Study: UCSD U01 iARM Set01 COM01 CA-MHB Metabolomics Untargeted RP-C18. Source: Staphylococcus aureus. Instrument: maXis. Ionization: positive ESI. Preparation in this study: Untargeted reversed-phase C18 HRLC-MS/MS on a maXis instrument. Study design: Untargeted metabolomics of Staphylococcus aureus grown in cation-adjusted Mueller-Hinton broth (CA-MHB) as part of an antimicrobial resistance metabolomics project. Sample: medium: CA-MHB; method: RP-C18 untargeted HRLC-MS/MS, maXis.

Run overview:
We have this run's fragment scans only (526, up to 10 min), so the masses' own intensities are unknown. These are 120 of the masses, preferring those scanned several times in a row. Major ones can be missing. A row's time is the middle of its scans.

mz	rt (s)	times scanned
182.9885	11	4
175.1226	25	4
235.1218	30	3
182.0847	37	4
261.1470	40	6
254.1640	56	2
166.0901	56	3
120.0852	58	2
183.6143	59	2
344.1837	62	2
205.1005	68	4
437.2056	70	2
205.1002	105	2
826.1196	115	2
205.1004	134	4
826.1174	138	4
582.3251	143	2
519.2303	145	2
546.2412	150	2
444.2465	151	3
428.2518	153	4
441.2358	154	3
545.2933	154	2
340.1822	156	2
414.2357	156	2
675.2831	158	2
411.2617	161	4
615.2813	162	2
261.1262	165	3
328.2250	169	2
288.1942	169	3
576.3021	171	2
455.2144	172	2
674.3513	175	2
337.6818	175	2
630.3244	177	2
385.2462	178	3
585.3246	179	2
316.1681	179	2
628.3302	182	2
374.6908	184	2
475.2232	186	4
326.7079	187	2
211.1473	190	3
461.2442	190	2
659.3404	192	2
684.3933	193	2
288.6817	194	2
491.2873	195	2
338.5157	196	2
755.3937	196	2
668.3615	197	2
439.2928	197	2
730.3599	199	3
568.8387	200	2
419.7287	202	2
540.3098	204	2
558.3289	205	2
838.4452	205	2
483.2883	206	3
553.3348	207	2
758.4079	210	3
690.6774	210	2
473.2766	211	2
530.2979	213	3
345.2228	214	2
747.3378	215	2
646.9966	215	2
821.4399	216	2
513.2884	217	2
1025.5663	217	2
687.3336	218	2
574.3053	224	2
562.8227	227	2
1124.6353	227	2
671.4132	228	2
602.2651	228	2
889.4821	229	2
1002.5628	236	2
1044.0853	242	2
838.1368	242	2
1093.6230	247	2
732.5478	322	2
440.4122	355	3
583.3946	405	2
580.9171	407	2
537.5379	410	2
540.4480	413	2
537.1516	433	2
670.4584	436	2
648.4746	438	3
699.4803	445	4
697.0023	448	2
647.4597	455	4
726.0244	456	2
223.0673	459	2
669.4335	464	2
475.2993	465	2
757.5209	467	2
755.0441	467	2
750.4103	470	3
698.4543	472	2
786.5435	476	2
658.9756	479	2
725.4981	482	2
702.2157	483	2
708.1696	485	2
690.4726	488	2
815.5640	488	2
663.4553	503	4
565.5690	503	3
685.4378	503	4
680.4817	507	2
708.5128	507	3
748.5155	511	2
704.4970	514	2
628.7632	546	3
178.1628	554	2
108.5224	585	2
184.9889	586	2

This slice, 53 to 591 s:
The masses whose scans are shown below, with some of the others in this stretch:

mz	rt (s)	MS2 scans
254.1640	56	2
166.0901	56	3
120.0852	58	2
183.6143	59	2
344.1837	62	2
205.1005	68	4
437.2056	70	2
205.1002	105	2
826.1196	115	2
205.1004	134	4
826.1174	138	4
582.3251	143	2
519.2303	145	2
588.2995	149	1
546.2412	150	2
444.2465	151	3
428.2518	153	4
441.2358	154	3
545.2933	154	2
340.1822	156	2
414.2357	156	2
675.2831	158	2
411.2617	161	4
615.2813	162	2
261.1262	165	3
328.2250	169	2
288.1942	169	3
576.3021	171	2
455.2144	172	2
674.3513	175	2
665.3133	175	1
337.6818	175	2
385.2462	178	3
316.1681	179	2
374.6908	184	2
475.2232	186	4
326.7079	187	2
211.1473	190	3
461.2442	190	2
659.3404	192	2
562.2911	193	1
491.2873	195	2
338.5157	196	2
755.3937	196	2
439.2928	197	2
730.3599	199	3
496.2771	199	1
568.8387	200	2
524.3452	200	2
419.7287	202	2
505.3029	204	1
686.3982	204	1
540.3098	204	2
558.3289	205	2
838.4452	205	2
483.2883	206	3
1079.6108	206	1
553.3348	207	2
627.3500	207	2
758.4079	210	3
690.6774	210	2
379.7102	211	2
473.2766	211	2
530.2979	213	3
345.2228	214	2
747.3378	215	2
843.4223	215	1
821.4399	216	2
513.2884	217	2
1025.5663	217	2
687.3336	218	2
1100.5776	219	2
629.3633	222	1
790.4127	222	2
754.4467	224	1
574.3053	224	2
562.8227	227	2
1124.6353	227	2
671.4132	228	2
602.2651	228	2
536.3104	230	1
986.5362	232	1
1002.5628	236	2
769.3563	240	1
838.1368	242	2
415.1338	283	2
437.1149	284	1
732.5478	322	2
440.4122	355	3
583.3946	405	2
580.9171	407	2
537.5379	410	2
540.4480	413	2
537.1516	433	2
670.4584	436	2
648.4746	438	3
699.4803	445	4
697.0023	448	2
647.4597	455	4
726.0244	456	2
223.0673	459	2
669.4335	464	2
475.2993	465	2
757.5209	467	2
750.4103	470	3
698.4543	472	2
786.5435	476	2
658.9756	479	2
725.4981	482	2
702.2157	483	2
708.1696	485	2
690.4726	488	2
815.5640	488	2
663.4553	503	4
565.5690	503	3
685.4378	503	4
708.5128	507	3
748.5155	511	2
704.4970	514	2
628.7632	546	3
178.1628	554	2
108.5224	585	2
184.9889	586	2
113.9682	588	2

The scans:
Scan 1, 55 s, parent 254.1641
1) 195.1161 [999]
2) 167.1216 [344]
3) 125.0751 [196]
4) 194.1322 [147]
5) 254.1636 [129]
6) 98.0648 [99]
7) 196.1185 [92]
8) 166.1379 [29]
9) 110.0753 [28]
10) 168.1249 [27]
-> Ion formula probably C11H20N5O2+. A better scan would help confirm this. Some main peaks are unassigned, so the spectrum may be mixed.

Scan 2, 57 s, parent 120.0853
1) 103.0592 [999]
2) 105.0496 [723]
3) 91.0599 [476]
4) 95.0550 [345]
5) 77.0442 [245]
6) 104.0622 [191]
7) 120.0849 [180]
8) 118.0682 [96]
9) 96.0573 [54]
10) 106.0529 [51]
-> Ion formula probably C5H14NS+. The call may need more than this one scan. Some main peaks are unassigned, so the spectrum may be mixed.

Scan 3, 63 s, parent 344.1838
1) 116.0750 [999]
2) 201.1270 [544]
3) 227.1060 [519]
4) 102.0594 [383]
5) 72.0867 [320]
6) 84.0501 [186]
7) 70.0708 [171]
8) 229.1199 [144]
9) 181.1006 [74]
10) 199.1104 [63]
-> Ion formula probably C15H26N3O6+. Some main peaks are unassigned, so the spectrum may be mixed.

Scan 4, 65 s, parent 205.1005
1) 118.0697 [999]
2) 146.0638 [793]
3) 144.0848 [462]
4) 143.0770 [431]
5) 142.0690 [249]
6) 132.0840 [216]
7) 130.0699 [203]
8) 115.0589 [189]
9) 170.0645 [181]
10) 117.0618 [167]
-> C11H13N2O2+; most likely C11H12N2O2 as [M+H]+. No structure assigned. Some main peaks are unassigned, so the spectrum may be mixed.

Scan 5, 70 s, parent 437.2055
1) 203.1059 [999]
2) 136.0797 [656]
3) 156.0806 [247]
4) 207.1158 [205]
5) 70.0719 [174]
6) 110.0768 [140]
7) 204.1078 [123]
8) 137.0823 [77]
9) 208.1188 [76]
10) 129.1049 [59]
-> C20H29N4O7+; most likely C20H28N4O7 as [M+H]+. No structure assigned. A better scan would help confirm this.
Assigned peaks: 207.1158 C16H15+; 203.1059 C13H15O2+; 156.0806 C11H10N+
Chance of each structure for C20H28N4O7 [M+H]+: CC(NC(=O)C(N)Cc1ccc(O)cc1)C(=O)N1CCCC1C(=O)NC(CO)C(=O)O (in silico) 12%; CC(N)C(=O)NC(Cc1ccc(O)cc1)C(=O)N1CCCC1C(=O)NC(CO)C(=O)O (in silico) 3%; something else 85%

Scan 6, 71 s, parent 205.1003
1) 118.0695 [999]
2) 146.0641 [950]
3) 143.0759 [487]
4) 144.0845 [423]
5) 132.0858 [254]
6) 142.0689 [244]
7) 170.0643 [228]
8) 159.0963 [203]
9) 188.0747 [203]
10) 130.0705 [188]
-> C11H13N2O2+; most likely C11H12N2O2 as [M+H]+. No structure assigned. Some main peaks are unassigned, so the spectrum may be mixed.

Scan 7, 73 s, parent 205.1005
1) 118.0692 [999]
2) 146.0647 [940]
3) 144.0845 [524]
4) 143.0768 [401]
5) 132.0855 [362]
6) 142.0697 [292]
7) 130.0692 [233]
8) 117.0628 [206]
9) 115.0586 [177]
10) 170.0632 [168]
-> C11H13N2O2+; most likely C11H12N2O2 as [M+H]+. No structure assigned. Some main peaks are unassigned, so the spectrum may be mixed.

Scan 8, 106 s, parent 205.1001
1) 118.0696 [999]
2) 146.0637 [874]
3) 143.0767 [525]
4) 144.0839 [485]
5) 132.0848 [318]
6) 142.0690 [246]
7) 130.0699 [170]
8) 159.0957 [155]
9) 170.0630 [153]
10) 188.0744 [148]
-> C11H13N2O2+; most likely C11H12N2O2 as [M+H]+. No structure assigned. Some main peaks are unassigned, so the spectrum may be mixed.

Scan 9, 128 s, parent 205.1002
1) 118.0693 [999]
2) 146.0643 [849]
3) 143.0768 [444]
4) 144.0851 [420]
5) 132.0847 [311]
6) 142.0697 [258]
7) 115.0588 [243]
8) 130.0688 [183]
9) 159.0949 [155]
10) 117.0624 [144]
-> C11H13N2O2+; most likely C11H12N2O2 as [M+H]+. No structure assigned. Some main peaks are unassigned, so the spectrum may be mixed.

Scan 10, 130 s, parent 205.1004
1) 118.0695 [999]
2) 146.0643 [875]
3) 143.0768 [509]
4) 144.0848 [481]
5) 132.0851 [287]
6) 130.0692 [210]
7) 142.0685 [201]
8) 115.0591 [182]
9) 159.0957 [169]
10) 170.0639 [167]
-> C11H13N2O2+; most likely C11H12N2O2 as [M+H]+. No structure assigned. Some main peaks are unassigned, so the spectrum may be mixed.

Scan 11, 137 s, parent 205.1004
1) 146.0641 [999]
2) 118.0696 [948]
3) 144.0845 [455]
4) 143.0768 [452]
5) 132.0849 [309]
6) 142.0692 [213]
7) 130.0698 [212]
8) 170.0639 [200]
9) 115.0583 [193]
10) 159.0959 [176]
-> C11H13N2O2+; most likely C11H12N2O2 as [M+H]+. No structure assigned. Some main peaks are unassigned, so the spectrum may be mixed.

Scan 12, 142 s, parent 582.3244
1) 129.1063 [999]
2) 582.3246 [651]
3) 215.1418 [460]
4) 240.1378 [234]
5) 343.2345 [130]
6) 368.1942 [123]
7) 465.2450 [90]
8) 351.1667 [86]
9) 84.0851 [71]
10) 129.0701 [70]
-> C26H44N7O8+; most likely C26H43N7O8 as [M+H]+. No structure assigned.

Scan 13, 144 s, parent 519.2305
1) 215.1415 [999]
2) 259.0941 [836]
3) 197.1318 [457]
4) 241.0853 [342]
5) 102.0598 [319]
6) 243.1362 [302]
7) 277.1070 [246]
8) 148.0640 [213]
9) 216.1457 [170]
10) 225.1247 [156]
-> C21H35N4O11+; most likely C21H34N4O11 as [M+H]+. No structure assigned. A better scan would help confirm this.
Assigned peaks: 259.0941 C10H15N2O6+; 241.0853 C15H13O3+; 225.1247 C11H17N2O3+; 197.1318 C15H17+
Chance of each structure for C21H34N4O11 [M+H]+: CC(C)CC(NC(=O)C(N)CCC(=O)O)C(=O)NC(CCC(=O)O)C(=O)NC(CCC(=O)O)C(=O)O (in silico) 13%; something else 87%

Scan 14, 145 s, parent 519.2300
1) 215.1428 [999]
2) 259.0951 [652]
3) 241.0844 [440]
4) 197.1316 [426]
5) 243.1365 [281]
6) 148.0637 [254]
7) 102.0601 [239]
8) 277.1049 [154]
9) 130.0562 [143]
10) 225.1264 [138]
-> C21H35N4O11+; most likely C21H34N4O11 as [M+H]+. No structure assigned. Class: Polypeptides.
Assigned peaks: 277.1049 C10H17N2O7+; 215.1428 C15H19O+; 197.1316 C15H17+
Chance of each structure for C21H34N4O11 [M+H]+: CC(C)CC(NC(=O)C(N)CCC(=O)O)C(=O)NC(CCC(=O)O)C(=O)NC(CCC(=O)O)C(=O)O (in silico) 15%; something else 85%

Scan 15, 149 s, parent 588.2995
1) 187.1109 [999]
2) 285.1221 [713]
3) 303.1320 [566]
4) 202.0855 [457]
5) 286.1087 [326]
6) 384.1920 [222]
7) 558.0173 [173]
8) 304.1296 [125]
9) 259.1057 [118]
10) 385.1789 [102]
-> C24H42N7O10+; most likely C24H41N7O10 as [M+H]+. No structure assigned. Class: Carboxylic acids and derivatives.
Assigned peaks: 384.1920 C21H26N3O4+; 202.0855 C12H12NO2+; 187.1109 C13H15O+

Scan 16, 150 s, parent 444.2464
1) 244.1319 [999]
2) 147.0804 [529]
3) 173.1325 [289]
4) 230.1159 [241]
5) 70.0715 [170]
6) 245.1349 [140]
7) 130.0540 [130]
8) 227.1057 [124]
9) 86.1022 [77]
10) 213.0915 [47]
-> C19H34N5O7+; most likely C19H33N5O7 as [M+H]+. No structure assigned. A better scan would help confirm this.
Assigned peaks: 227.1057 C15H15O2+; 213.0915 C14H13O2+; 173.1325 C13H17+; 147.0804 C10H11O+

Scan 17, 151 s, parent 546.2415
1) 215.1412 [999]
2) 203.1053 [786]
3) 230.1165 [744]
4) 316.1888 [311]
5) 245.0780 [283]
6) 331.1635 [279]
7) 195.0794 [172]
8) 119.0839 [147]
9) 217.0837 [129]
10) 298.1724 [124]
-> C22H36N5O11+; most likely C22H35N5O11 as [M+H]+. No structure assigned. A better scan would help confirm this.
Assigned peaks: 298.1724 C9H24N5O6+; 245.0780 C9H13N2O6+; 217.0837 C8H13N2O5+
Chance of each structure for C22H35N5O11 [M+H]+: CC(C)C(NC(=O)C(CCC(=O)O)NC(=O)C(N)CC(=O)O)C(=O)N1CCCC1C(=O)NC(CO)C(=O)O (in silico) 11%; CC(C)C(NC(=O)C(CC(=O)O)NC(=O)C(N)CCC(=O)O)C(=O)N1CCCC1C(=O)NC(CO)C(=O)O (in silico) 3%; something else 86%

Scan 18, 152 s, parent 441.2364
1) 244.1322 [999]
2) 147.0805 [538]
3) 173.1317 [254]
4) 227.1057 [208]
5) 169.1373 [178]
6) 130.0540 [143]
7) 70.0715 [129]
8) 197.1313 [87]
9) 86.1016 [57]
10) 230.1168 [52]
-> C20H33N4O7+; most likely C20H32N4O7 as [M+H]+. No structure assigned.
Assigned peaks: 230.1168 C14H16NO2+; 227.1057 C15H15O2+; 197.1313 C15H17+; 173.1317 C13H17+; 147.0805 C10H11O+

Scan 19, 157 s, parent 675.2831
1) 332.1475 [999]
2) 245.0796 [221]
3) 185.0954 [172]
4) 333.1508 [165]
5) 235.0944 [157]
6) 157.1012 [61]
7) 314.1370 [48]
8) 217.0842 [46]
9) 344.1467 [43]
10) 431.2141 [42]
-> C27H43N6O14+; most likely C27H42N6O14 as [M+H]+. No structure assigned. Class: Polypeptides.
Assigned peaks: 344.1467 C14H22N3O7+; 217.0842 C9H9N6O+; 185.0954 C13H13O+; 157.1012 C12H13+

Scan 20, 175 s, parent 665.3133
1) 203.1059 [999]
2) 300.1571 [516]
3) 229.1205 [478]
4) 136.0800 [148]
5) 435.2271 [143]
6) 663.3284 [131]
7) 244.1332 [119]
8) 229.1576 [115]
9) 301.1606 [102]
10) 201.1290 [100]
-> C30H45N6O11+; most likely C30H44N6O11 as [M+H]+. No structure assigned.
Assigned peaks: 244.1332 C15H18NO2+; 229.1205 C11H13N6+; 203.1059 C13H15O2+; 201.1290 C14H17O+
Chance of each structure for C30H44N6O11 [M+H]+: CC(C)CC(N)C(=O)NC(CC(=O)O)C(=O)NC(C)C(=O)NC(Cc1ccc(O)cc1)C(=O)N1CCCC1C(=O)NC(CO)C(=O)O (in silico) 10%; something else 90%

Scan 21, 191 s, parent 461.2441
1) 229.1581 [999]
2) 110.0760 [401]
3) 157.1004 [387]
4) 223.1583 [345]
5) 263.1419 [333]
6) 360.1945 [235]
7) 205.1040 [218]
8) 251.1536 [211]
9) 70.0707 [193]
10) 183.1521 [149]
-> C20H37N4O6S+; most likely C20H36N4O6S as [M+H]+. No structure assigned. Class: Carboxylic acids and derivatives. A better scan would help confirm this.
Assigned peaks: 229.1581 C16H21O+; 223.1583 C8H23N4OS+; 205.1040 C13H17S+; 157.1004 C12H13+
Chance of each structure for C20H36N4O6S [M+H]+: CCC(C)C(NC(=O)C1CCCN1C(=O)C(CCSC)NC(=O)C(N)C(C)O)C(=O)O (in silico) 10%; CSCCC(NC(=O)C(N)C(C)O)C(=O)N1CCCC1C(=O)NC(CC(C)C)C(=O)O (in silico) 5%; something else 85%

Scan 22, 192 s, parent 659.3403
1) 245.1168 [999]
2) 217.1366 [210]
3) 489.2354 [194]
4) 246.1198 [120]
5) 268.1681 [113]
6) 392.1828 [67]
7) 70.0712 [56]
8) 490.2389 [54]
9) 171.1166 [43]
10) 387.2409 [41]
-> [M+H]+ of C32H46N6O9; probably CC(NC(=O)C(N)C(C)C)C(=O)N1CCCC1C(=O)NC(Cc1ccccc1)C(=O)N1CCCC1C(=O)NC(CCC(=O)O)C(=O)O or a near isomer. Class: Carboxylic acids and derivatives.
Assigned peaks: 171.1166 C13H15+

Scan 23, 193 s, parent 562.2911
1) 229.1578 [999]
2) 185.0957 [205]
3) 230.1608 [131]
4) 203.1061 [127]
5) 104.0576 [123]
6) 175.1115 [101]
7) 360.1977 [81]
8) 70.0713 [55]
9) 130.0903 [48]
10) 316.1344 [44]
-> C24H44N5O8S+; most likely C24H43N5O8S as [M+H]+. No structure assigned.
Assigned peaks: 229.1578 C16H21O+; 203.1061 C13H15O2+; 185.0957 C13H13O+; 175.1115 C12H15O+

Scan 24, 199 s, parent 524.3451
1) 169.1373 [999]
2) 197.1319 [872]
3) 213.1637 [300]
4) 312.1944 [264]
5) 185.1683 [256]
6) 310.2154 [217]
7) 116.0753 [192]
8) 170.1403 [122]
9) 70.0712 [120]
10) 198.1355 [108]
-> C26H46N5O6+; most likely C26H45N5O6 as [M+H]+. No structure assigned.

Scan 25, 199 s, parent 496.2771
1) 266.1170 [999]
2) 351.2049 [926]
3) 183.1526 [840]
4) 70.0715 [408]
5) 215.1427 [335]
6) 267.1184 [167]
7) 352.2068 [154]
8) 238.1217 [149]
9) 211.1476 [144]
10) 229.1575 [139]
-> C23H38N5O7+; most likely C23H37N5O7 as [M+H]+. No structure assigned.
Assigned peaks: 266.1170 C17H16NO2+; 238.1217 C16H16NO+; 215.1427 C15H19O+; 211.1476 C16H19+

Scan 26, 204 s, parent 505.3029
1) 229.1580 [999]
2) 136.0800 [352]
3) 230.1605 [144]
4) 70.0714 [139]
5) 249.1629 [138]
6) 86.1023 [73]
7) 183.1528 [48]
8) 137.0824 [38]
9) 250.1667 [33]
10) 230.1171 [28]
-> The ion is C26H41N4O6+.
Assigned peaks: 249.1629 C19H21+; 229.1580 C16H21O+

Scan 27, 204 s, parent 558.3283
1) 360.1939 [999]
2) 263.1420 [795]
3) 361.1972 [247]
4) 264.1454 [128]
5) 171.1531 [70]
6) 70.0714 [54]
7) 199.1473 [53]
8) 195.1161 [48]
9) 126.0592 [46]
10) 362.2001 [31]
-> [M+H]+ of C29H43N5O6; probably CC(C)C(N)C(=O)NC(C(=O)N1CCCC1C(=O)N1CCCC1C(=O)NC(Cc1ccccc1)C(=O)O)C(C)C or a near isomer. Class: Polypeptides.
Assigned peaks: 360.1939 C19H26N3O4+ (C10H18N2O2 lost); 199.1473 C15H19+; 195.1161 C15H15+

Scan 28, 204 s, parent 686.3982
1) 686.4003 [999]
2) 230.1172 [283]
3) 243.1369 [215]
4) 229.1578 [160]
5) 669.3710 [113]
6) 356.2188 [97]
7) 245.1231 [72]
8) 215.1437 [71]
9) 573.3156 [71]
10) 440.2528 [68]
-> Ion formula probably C33H52N9O7+.
Assigned peaks: 686.4003 C33H52N9O7+ (precursor); 669.3710 C33H49N8O7+ (NH3 lost); 230.1172 C14H16NO2+; 229.1578 C16H21O+; 215.1437 C15H19O+
Chance of each structure for C33H51N9O7 [M+H]+: CCC(C)C(NC(=O)C1CCCN1C(=O)C(Cc1ccccc1)NC(=O)C1CCCN1C(=O)CNC(=O)C(N)CCCNC(=N)N)C(=O)O 24%; something else 76%

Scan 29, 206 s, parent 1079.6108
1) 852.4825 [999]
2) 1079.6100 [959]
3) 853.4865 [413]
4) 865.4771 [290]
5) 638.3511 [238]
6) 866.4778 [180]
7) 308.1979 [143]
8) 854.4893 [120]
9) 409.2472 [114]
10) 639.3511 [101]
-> C49H83N12O15+; most likely C49H82N12O15 as [M+H]+. No structure assigned. A better scan would help confirm this.
Assigned peaks: 1079.6100 C49H83N12O15+ (precursor); 308.1979 C16H26N3O3+
Chance of each structure for C49H82N12O15 [M+H]+: CCC(C)C(NC(=O)C(N)CC(N)=O)C(=O)N1CCCC1C(=O)N1CCCC1C(=O)NC(CC(C)C)C(=O)NC(C(=O)NC(CCC(N)=O)C(=O)NC(C(=O)N1CCCC1C(=O)NC(C(=O)O)C(C)C)C(C)O)C(C)O 28%; something else 72%

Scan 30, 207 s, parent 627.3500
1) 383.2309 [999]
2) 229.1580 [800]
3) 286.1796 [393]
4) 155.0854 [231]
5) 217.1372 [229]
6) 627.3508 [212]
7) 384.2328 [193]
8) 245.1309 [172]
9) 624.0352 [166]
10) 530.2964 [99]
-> [M+H]+ of C32H46N6O7; a weak lead is Isoleucine, L-prolyl-phenylalanyl-prolylglycyl-prolyl-, CCC(C)C(NC(=O)C1CCCN1C(=O)CNC(=O)C1CCCN1C(=O)C(Cc1ccccc1)NC(=O)C1CCCN1)C(=O)O or something close to it. Class: Polypeptides.
Assigned peaks: 627.3508 C32H47N6O7+ (precursor); 530.2964 C27H40N5O6+ (C5H7NO lost); 286.1796 C18H24NO2+; 245.1309 C19H17+; 229.1580 C16H21O+; 155.0854 C12H11+

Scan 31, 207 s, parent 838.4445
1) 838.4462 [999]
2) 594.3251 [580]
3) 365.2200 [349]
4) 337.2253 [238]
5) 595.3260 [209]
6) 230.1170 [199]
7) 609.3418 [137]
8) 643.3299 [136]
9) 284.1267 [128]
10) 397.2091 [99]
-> C41H60N9O10+; most likely C41H59N9O10 as [M+H]+. No structure assigned. Class: Peptidomimetics.
Chance of each structure for C41H59N9O10 [M+H]+: CCC(C)C(NC(=O)C1CCCN1C(=O)CNC(=O)C1CCCN1C(=O)C(Cc1ccccc1)NC(=O)C1CCCN1)C(=O)N1CCCC1C(=O)NC(CC(N)=O)C(=O)O 52%; CC(C)CC(NC(=O)C1CCCN1C(=O)CNC(=O)C1CCCN1C(=O)C(Cc1ccccc1)NC(=O)C1CCCN1)C(=O)N1CCCC1C(=O)NC(CC(N)=O)C(=O)O (in silico) 5%; something else 43%

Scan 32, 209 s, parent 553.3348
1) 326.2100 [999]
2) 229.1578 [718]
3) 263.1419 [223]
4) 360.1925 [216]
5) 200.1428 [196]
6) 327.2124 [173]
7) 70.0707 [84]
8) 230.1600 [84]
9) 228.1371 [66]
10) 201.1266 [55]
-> [M+H]+ of C26H44N6O7; a weak lead is CCC(C)C(NC(=O)C(N)CC(N)=O)C(=O)N1CCCC1C(=O)N1CCCC1C(=O)NC(CC(C)C)C(=O)O or something close to it. Class: Polypeptides.
Assigned peaks: 360.1925 C19H26N3O4+ (C7H19N3O3 lost); 229.1578 C16H21O+; 201.1266 C14H17O+; 200.1428 C14H18N+
Chance of each structure for C26H44N6O7 [M+H]+: CCC(C)C(NC(=O)C(N)CC(N)=O)C(=O)N1CCCC1C(=O)N1CCCC1C(=O)NC(CC(C)C)C(=O)O 36%; CCC(C)C(NC(=O)C1CCCN1C(=O)C1CCCN1C(=O)C(NC(=O)C(N)CC(N)=O)C(C)CC)C(=O)O (in silico) 5%; CC(C)CC(NC(=O)C1CCCN1C(=O)C1CCCN1C(=O)C(NC(=O)C(N)CCC(N)=O)C(C)C)C(=O)O (in silico) 3%; something else 56%

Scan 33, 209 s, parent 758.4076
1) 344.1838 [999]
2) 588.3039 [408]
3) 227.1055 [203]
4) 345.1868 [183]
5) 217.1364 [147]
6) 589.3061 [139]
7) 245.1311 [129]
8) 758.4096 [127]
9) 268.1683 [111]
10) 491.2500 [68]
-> C37H56N7O10+; most likely C37H55N7O10 as [M+H]+. No structure assigned.
Assigned peaks: 758.4096 C37H56N7O10+ (precursor); 245.1311 C19H17+
Chance of each structure for C37H55N7O10 [M+H]+: CC(NC(=O)C(N)C(C)C)C(=O)N1CCCC1C(=O)NC(Cc1ccccc1)C(=O)N1CCCC1C(=O)NC(CCC(=O)O)C(=O)NC(C(=O)O)C(C)C (in silico) 22%; something else 78%

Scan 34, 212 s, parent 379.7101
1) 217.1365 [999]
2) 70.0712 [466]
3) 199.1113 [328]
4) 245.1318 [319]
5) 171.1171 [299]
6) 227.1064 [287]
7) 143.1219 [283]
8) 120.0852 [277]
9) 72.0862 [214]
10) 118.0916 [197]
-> No formula scored well. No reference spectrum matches.

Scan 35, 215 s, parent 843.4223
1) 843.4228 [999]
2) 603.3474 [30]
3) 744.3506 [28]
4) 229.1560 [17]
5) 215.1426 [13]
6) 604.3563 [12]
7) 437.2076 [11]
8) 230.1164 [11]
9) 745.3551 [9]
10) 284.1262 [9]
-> C38H60N8NaO12+; most likely C38H60N8O12 as [M+Na]+. No structure assigned. This ion alone may not settle the call.

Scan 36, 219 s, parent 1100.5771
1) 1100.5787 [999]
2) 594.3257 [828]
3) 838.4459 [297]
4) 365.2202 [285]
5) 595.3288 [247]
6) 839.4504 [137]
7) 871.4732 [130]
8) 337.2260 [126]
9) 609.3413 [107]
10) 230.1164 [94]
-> The ion is C55H78N11O13+. Class: Carboxylic acids and derivatives.

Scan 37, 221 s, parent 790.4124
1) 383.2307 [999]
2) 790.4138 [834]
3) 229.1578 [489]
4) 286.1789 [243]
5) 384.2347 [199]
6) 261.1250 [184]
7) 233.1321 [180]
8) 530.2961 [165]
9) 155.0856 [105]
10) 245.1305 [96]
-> [M+H]+ of C41H55N7O9; probably CCC(C)C(NC(=O)C1CCCN1C(=O)CNC(=O)C1CCCN1C(=O)C(Cc1ccccc1)NC(=O)C1CCCN1C(=O)C(N)Cc1ccc(O)cc1)C(=O)O or a near isomer.
Assigned peaks: 790.4138 C41H56N7O9+ (precursor); 261.1250 C14H17N2O3+; 245.1305 C14H17N2O2+; 233.1321 C18H17+; 229.1578 C16H21O+; 155.0856 C12H11+

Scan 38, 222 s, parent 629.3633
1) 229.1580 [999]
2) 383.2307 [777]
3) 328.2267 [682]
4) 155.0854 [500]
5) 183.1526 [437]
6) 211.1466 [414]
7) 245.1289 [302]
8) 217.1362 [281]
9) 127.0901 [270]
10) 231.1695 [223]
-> [M+H]+ of C32H48N6O7; a weak lead is CCC(C)C(NC(=O)C1CCCN1C(=O)C(Cc1ccccc1)NC(=O)C1CCCN1C(=O)CN)C(=O)NC(C(=O)O)C(C)C or something close to it. Class: Polypeptides.
Assigned peaks: 328.2267 C21H30NO2+; 245.1289 C14H17N2O2+; 231.1695 C11H23N2O3+; 229.1580 C16H21O+; 211.1466 C16H19+; 155.0854 C12H11+
Chance of each structure for C32H48N6O7 [M+H]+: CCC(C)C(NC(=O)C1CCCN1C(=O)C(Cc1ccccc1)NC(=O)C1CCCN1C(=O)CN)C(=O)NC(C(=O)O)C(C)C 33%; CC(C)CC(NC(=O)C1CCCN1C(=O)C(Cc1ccccc1)NC(=O)C1CCCN1C(=O)CN)C(=O)NC(C(=O)O)C(C)C (in silico) 4%; something else 63%

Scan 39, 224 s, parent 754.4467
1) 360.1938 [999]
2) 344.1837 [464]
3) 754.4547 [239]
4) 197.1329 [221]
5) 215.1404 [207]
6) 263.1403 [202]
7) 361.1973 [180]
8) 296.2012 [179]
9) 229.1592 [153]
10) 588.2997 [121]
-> Ion formula probably C39H60N7O8+.
Assigned peaks: 754.4547 C39H60N7O8+ (precursor); 588.2997 C29H42N5O8+ (C10H18N2 lost); 296.2012 C20H26NO+; 263.1403 C14H19N2O3+; 229.1592 C16H21O+; 215.1404 C10H19N2O3+; 197.1329 C15H17+

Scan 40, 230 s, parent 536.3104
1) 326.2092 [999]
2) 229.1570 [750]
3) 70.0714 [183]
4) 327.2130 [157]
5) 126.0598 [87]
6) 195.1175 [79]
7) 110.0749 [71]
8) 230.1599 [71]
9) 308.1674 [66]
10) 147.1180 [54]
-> C26H42N5O7+; most likely C26H41N5O7 as [M+H]+. No structure assigned. Class: Polypeptides.
Assigned peaks: 195.1175 C15H15+; 147.1180 C11H15+
Chance of each structure for C26H41N5O7 [M+H]+: CCC(C)C(NC(=O)C1CCCN1C(=O)C1CCCN1C(=O)C(NC(=O)C1CCC(=O)N1)C(C)C)C(=O)O (in silico) 10%; CC(C)CC(NC(=O)C1CCCN1C(=O)C1CCCN1C(=O)C(NC(=O)C1CCC(=O)N1)C(C)C)C(=O)O (in silico) 6%; something else 84%

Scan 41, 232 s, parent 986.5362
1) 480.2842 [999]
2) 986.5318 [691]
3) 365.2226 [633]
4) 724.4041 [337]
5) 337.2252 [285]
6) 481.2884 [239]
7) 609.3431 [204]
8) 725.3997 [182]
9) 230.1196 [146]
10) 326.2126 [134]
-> [M+H]+ of C51H71N9O11; a weak lead is CCC(C)C(NC(=O)C1CCCN1C(=O)CNC(=O)C1CCCN1C(=O)C(Cc1ccccc1)NC(=O)C1CCCN1C(=O)C(Cc1ccc(O)cc1)NC(=O)C(N)C(C)C)C(=O)N1CCCC1C(=O)O or something close to it. Class: Carboxylic acids and derivatives.

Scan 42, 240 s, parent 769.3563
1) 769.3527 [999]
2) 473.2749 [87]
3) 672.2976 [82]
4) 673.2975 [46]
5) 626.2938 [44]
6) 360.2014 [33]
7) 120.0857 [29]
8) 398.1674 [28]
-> Ion formula probably C39H50N6NaO9+.

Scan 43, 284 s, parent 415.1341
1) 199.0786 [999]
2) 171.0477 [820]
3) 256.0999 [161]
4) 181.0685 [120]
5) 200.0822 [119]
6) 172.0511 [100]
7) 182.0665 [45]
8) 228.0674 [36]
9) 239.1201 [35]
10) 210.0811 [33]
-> [M+H]+, C21H22N2O5S, CCOc1ccc2ccccc2c1C(=O)NC1C(=O)N2C1SC(C)(C)C2C(=O)O, nafcillin [level 2] A positional isomer or stereoisomer could give the same spectrum.
Assigned peaks: 256.0999 C12H18NO3S+ (C9H5NO2 lost); 210.0811 C7H16NO4S+; 199.0786 C10H15O2S+; 181.0685 C10H13OS+; 171.0477 C8H11O2S+

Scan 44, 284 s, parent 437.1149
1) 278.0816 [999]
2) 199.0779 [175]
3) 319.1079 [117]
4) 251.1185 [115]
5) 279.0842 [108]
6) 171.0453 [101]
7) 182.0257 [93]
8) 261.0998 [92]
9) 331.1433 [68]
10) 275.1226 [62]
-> Elutes with scan 43, and the two masses fit one molecule, C21H22N2O5S, as [M+H]+ there and [M+Na]+ here. Formula C21H22N2O5S, ion [M+Na]+. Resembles nafcillin (N12C(=O)C(NC(=O)c3c(OCC)ccc4ccccc34)C1SC(C)(C)C2C(=O)O) but not peak for peak; possibly an isomer.

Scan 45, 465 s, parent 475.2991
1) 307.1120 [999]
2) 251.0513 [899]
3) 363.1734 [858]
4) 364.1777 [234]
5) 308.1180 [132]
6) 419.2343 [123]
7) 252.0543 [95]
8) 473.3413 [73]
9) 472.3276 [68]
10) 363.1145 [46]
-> C28H44O4P+; most likely C28H43O4P as [M+H]+. No structure assigned. Class: Organic phosphoric acids and derivatives.
Assigned peaks: 419.2343 C24H36O4P+ (C4H8 lost); 363.1734 C20H28O4P+ (C8H16 lost); 307.1120 C16H20O4P+ (C12H24 lost)

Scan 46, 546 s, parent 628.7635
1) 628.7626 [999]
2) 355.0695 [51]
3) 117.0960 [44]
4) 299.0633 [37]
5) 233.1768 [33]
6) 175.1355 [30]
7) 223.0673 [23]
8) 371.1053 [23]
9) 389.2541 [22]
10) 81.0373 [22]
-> Reads as siloxane background ion. A better scan would help confirm this.

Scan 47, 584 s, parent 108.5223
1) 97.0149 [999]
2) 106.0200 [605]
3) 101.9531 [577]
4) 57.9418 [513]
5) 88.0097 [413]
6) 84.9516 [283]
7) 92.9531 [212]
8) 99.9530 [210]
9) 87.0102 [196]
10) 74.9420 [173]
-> Reads as inorganic or metal-containing ion. A better scan would help confirm this.

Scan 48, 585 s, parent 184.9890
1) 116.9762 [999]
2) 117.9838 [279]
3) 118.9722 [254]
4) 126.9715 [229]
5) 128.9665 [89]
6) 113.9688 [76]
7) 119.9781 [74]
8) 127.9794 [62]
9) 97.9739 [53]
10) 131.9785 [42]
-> Reads as inorganic or metal-containing ion.

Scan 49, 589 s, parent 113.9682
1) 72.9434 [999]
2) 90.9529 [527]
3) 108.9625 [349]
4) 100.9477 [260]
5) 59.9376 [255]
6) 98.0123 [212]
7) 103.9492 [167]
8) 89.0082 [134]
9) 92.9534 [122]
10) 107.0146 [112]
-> Reads as inorganic or metal-containing ion.

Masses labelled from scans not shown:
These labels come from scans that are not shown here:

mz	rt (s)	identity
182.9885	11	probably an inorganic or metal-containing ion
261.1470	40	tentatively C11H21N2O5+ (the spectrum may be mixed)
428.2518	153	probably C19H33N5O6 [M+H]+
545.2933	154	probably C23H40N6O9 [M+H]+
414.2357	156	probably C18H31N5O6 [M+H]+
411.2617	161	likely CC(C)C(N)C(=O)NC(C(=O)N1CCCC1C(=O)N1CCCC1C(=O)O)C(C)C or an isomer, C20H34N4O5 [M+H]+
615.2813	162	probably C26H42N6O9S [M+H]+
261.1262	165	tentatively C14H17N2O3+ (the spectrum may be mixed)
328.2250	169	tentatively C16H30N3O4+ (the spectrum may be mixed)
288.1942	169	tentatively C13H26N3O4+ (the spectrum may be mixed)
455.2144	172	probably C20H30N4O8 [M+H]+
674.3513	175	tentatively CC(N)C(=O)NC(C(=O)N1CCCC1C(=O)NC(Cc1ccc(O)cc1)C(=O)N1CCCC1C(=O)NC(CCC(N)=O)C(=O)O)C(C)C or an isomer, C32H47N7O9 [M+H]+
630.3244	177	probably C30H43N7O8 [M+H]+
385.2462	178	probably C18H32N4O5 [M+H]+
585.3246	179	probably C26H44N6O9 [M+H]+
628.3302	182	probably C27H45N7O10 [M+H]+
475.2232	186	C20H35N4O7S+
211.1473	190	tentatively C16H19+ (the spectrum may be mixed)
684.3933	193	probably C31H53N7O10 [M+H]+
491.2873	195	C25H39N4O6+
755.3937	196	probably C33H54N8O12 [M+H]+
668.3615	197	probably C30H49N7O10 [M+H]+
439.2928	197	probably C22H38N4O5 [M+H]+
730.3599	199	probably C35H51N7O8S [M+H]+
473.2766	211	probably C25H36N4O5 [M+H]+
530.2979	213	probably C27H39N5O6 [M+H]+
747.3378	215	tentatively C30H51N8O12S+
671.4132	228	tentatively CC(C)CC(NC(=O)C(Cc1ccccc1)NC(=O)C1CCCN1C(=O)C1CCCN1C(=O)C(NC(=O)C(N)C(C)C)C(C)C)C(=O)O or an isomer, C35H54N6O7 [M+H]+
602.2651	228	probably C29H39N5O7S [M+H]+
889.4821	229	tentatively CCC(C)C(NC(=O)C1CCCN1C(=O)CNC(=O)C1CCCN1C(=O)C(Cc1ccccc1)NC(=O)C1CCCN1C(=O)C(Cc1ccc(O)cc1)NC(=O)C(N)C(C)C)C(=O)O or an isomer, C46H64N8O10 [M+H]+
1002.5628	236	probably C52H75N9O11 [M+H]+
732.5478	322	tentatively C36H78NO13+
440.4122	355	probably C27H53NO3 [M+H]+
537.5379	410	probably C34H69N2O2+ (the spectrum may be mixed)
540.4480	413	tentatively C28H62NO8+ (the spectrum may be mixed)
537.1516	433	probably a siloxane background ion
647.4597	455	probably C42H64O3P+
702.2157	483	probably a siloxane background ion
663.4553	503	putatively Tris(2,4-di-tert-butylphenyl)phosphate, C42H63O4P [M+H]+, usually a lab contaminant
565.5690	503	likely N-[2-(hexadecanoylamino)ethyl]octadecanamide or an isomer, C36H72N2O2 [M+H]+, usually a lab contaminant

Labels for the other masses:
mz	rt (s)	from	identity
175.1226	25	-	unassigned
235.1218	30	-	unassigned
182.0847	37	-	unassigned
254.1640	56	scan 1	tentatively C11H20N5O2+ (the spectrum may be mixed)
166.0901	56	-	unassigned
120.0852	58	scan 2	tentatively C5H14NS+ (the spectrum may be mixed)
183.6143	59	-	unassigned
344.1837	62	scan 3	tentatively C15H26N3O6+ (the spectrum may be mixed)
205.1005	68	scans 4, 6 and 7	probably C11H12N2O2 [M+H]+ (the spectrum may be mixed)
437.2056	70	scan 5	probably C20H28N4O7 [M+H]+
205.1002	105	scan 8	probably C11H12N2O2 [M+H]+ (the spectrum may be mixed)
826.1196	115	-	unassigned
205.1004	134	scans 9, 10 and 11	probably C11H12N2O2 [M+H]+ (the spectrum may be mixed)
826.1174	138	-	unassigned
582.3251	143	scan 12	probably C26H43N7O8 [M+H]+
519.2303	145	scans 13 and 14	probably C21H34N4O11 [M+H]+
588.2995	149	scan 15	probably C24H41N7O10 [M+H]+
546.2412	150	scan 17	probably C22H35N5O11 [M+H]+
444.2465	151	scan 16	probably C19H33N5O7 [M+H]+
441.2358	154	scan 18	probably C20H32N4O7 [M+H]+
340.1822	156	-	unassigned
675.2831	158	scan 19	probably C27H42N6O14 [M+H]+
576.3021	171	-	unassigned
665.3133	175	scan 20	probably C30H44N6O11 [M+H]+
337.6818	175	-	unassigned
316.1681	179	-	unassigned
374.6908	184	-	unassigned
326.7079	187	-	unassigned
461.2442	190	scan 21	probably C20H36N4O6S [M+H]+
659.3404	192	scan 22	likely CC(NC(=O)C(N)C(C)C)C(=O)N1CCCC1C(=O)NC(Cc1ccccc1)C(=O)N1CCCC1C(=O)NC(CCC(=O)O)C(=O)O or an isomer, C32H46N6O9 [M+H]+
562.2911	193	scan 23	probably C24H43N5O8S [M+H]+
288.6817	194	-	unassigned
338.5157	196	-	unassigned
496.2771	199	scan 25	probably C23H37N5O7 [M+H]+
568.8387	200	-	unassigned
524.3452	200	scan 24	probably C26H45N5O6 [M+H]+
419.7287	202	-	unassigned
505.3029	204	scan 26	C26H41N4O6+
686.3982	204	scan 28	tentatively C33H52N9O7+
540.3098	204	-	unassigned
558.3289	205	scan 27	likely CC(C)C(N)C(=O)NC(C(=O)N1CCCC1C(=O)N1CCCC1C(=O)NC(Cc1ccccc1)C(=O)O)C(C)C or an isomer, C29H43N5O6 [M+H]+
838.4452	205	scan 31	probably C41H59N9O10 [M+H]+
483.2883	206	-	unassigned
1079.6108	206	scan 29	probably C49H82N12O15 [M+H]+
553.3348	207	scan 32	tentatively CCC(C)C(NC(=O)C(N)CC(N)=O)C(=O)N1CCCC1C(=O)N1CCCC1C(=O)NC(CC(C)C)C(=O)O or an isomer, C26H44N6O7 [M+H]+
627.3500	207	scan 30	tentatively Isoleucine, L-prolyl-phenylalanyl-prolylglycyl-prolyl- or an isomer, C32H46N6O7 [M+H]+
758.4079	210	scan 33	probably C37H55N7O10 [M+H]+
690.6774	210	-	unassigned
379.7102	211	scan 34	unassigned
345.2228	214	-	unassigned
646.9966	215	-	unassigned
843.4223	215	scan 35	probably C38H60N8O12 [M+Na]+
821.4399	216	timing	probably [M+H]+ of the molecule that gives 843.4223 (C38H60N8O12)
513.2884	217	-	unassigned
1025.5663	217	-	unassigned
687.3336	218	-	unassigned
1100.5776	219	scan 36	C55H78N11O13+
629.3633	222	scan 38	tentatively CCC(C)C(NC(=O)C1CCCN1C(=O)C(Cc1ccccc1)NC(=O)C1CCCN1C(=O)CN)C(=O)NC(C(=O)O)C(C)C or an isomer, C32H48N6O7 [M+H]+
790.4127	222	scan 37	likely CCC(C)C(NC(=O)C1CCCN1C(=O)CNC(=O)C1CCCN1C(=O)C(Cc1ccccc1)NC(=O)C1CCCN1C(=O)C(N)Cc1ccc(O)cc1)C(=O)O or an isomer, C41H55N7O9 [M+H]+
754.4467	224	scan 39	tentatively C39H60N7O8+
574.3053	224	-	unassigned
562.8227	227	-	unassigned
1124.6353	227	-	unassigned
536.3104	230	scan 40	probably C26H41N5O7 [M+H]+
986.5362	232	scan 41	tentatively CCC(C)C(NC(=O)C1CCCN1C(=O)CNC(=O)C1CCCN1C(=O)C(Cc1ccccc1)NC(=O)C1CCCN1C(=O)C(Cc1ccc(O)cc1)NC(=O)C(N)C(C)C)C(=O)N1CCCC1C(=O)O or an isomer, C51H71N9O11 [M+H]+
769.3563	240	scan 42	tentatively C39H50N6NaO9+
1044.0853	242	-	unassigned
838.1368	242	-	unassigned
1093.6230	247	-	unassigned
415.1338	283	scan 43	putatively nafcillin, C21H22N2O5S [M+H]+
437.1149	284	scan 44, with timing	probably [M+Na]+ of the molecule that gives 415.1338 (putatively nafcillin)
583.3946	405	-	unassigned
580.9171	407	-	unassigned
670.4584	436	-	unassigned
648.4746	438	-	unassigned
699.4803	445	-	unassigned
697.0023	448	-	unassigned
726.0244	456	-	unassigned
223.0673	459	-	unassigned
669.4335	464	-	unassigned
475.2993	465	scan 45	probably C28H43O4P [M+H]+
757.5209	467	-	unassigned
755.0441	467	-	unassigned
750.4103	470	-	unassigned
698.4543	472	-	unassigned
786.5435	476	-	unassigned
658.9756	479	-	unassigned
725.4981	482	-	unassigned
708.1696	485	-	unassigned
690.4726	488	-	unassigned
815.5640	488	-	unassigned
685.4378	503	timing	probably [M+Na]+ of the molecule that gives 663.4553 (putatively Tris(2,4-di-tert-butylphenyl)phosphate), usually a lab contaminant
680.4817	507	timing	probably [M+NH4]+ of the molecule that gives 663.4553 (putatively Tris(2,4-di-tert-butylphenyl)phosphate), usually a lab contaminant
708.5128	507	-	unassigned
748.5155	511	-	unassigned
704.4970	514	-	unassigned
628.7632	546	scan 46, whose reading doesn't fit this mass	unassigned
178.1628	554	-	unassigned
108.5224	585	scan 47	probably an inorganic or metal-containing ion
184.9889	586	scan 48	probably an inorganic or metal-containing ion
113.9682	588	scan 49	probably an inorganic or metal-containing ion

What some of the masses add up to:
- At 215 s, 2 masses probably come from one molecule, C38H60N8O12: 843.4223 [M+Na]+ and 821.4399 [M+H]+.
- At 283 s, 2 masses probably come from one molecule, putatively nafcillin (C21H22N2O5S): 415.1338 [M+H]+ and 437.1149 [M+Na]+.
- At 503 s, 3 masses probably come from one molecule, putatively Tris(2,4-di-tert-butylphenyl)phosphate (C42H63O4P), usually a lab contaminant: 663.4553 [M+H]+, 685.4378 [M+Na]+ and 680.4817 [M+NH4]+.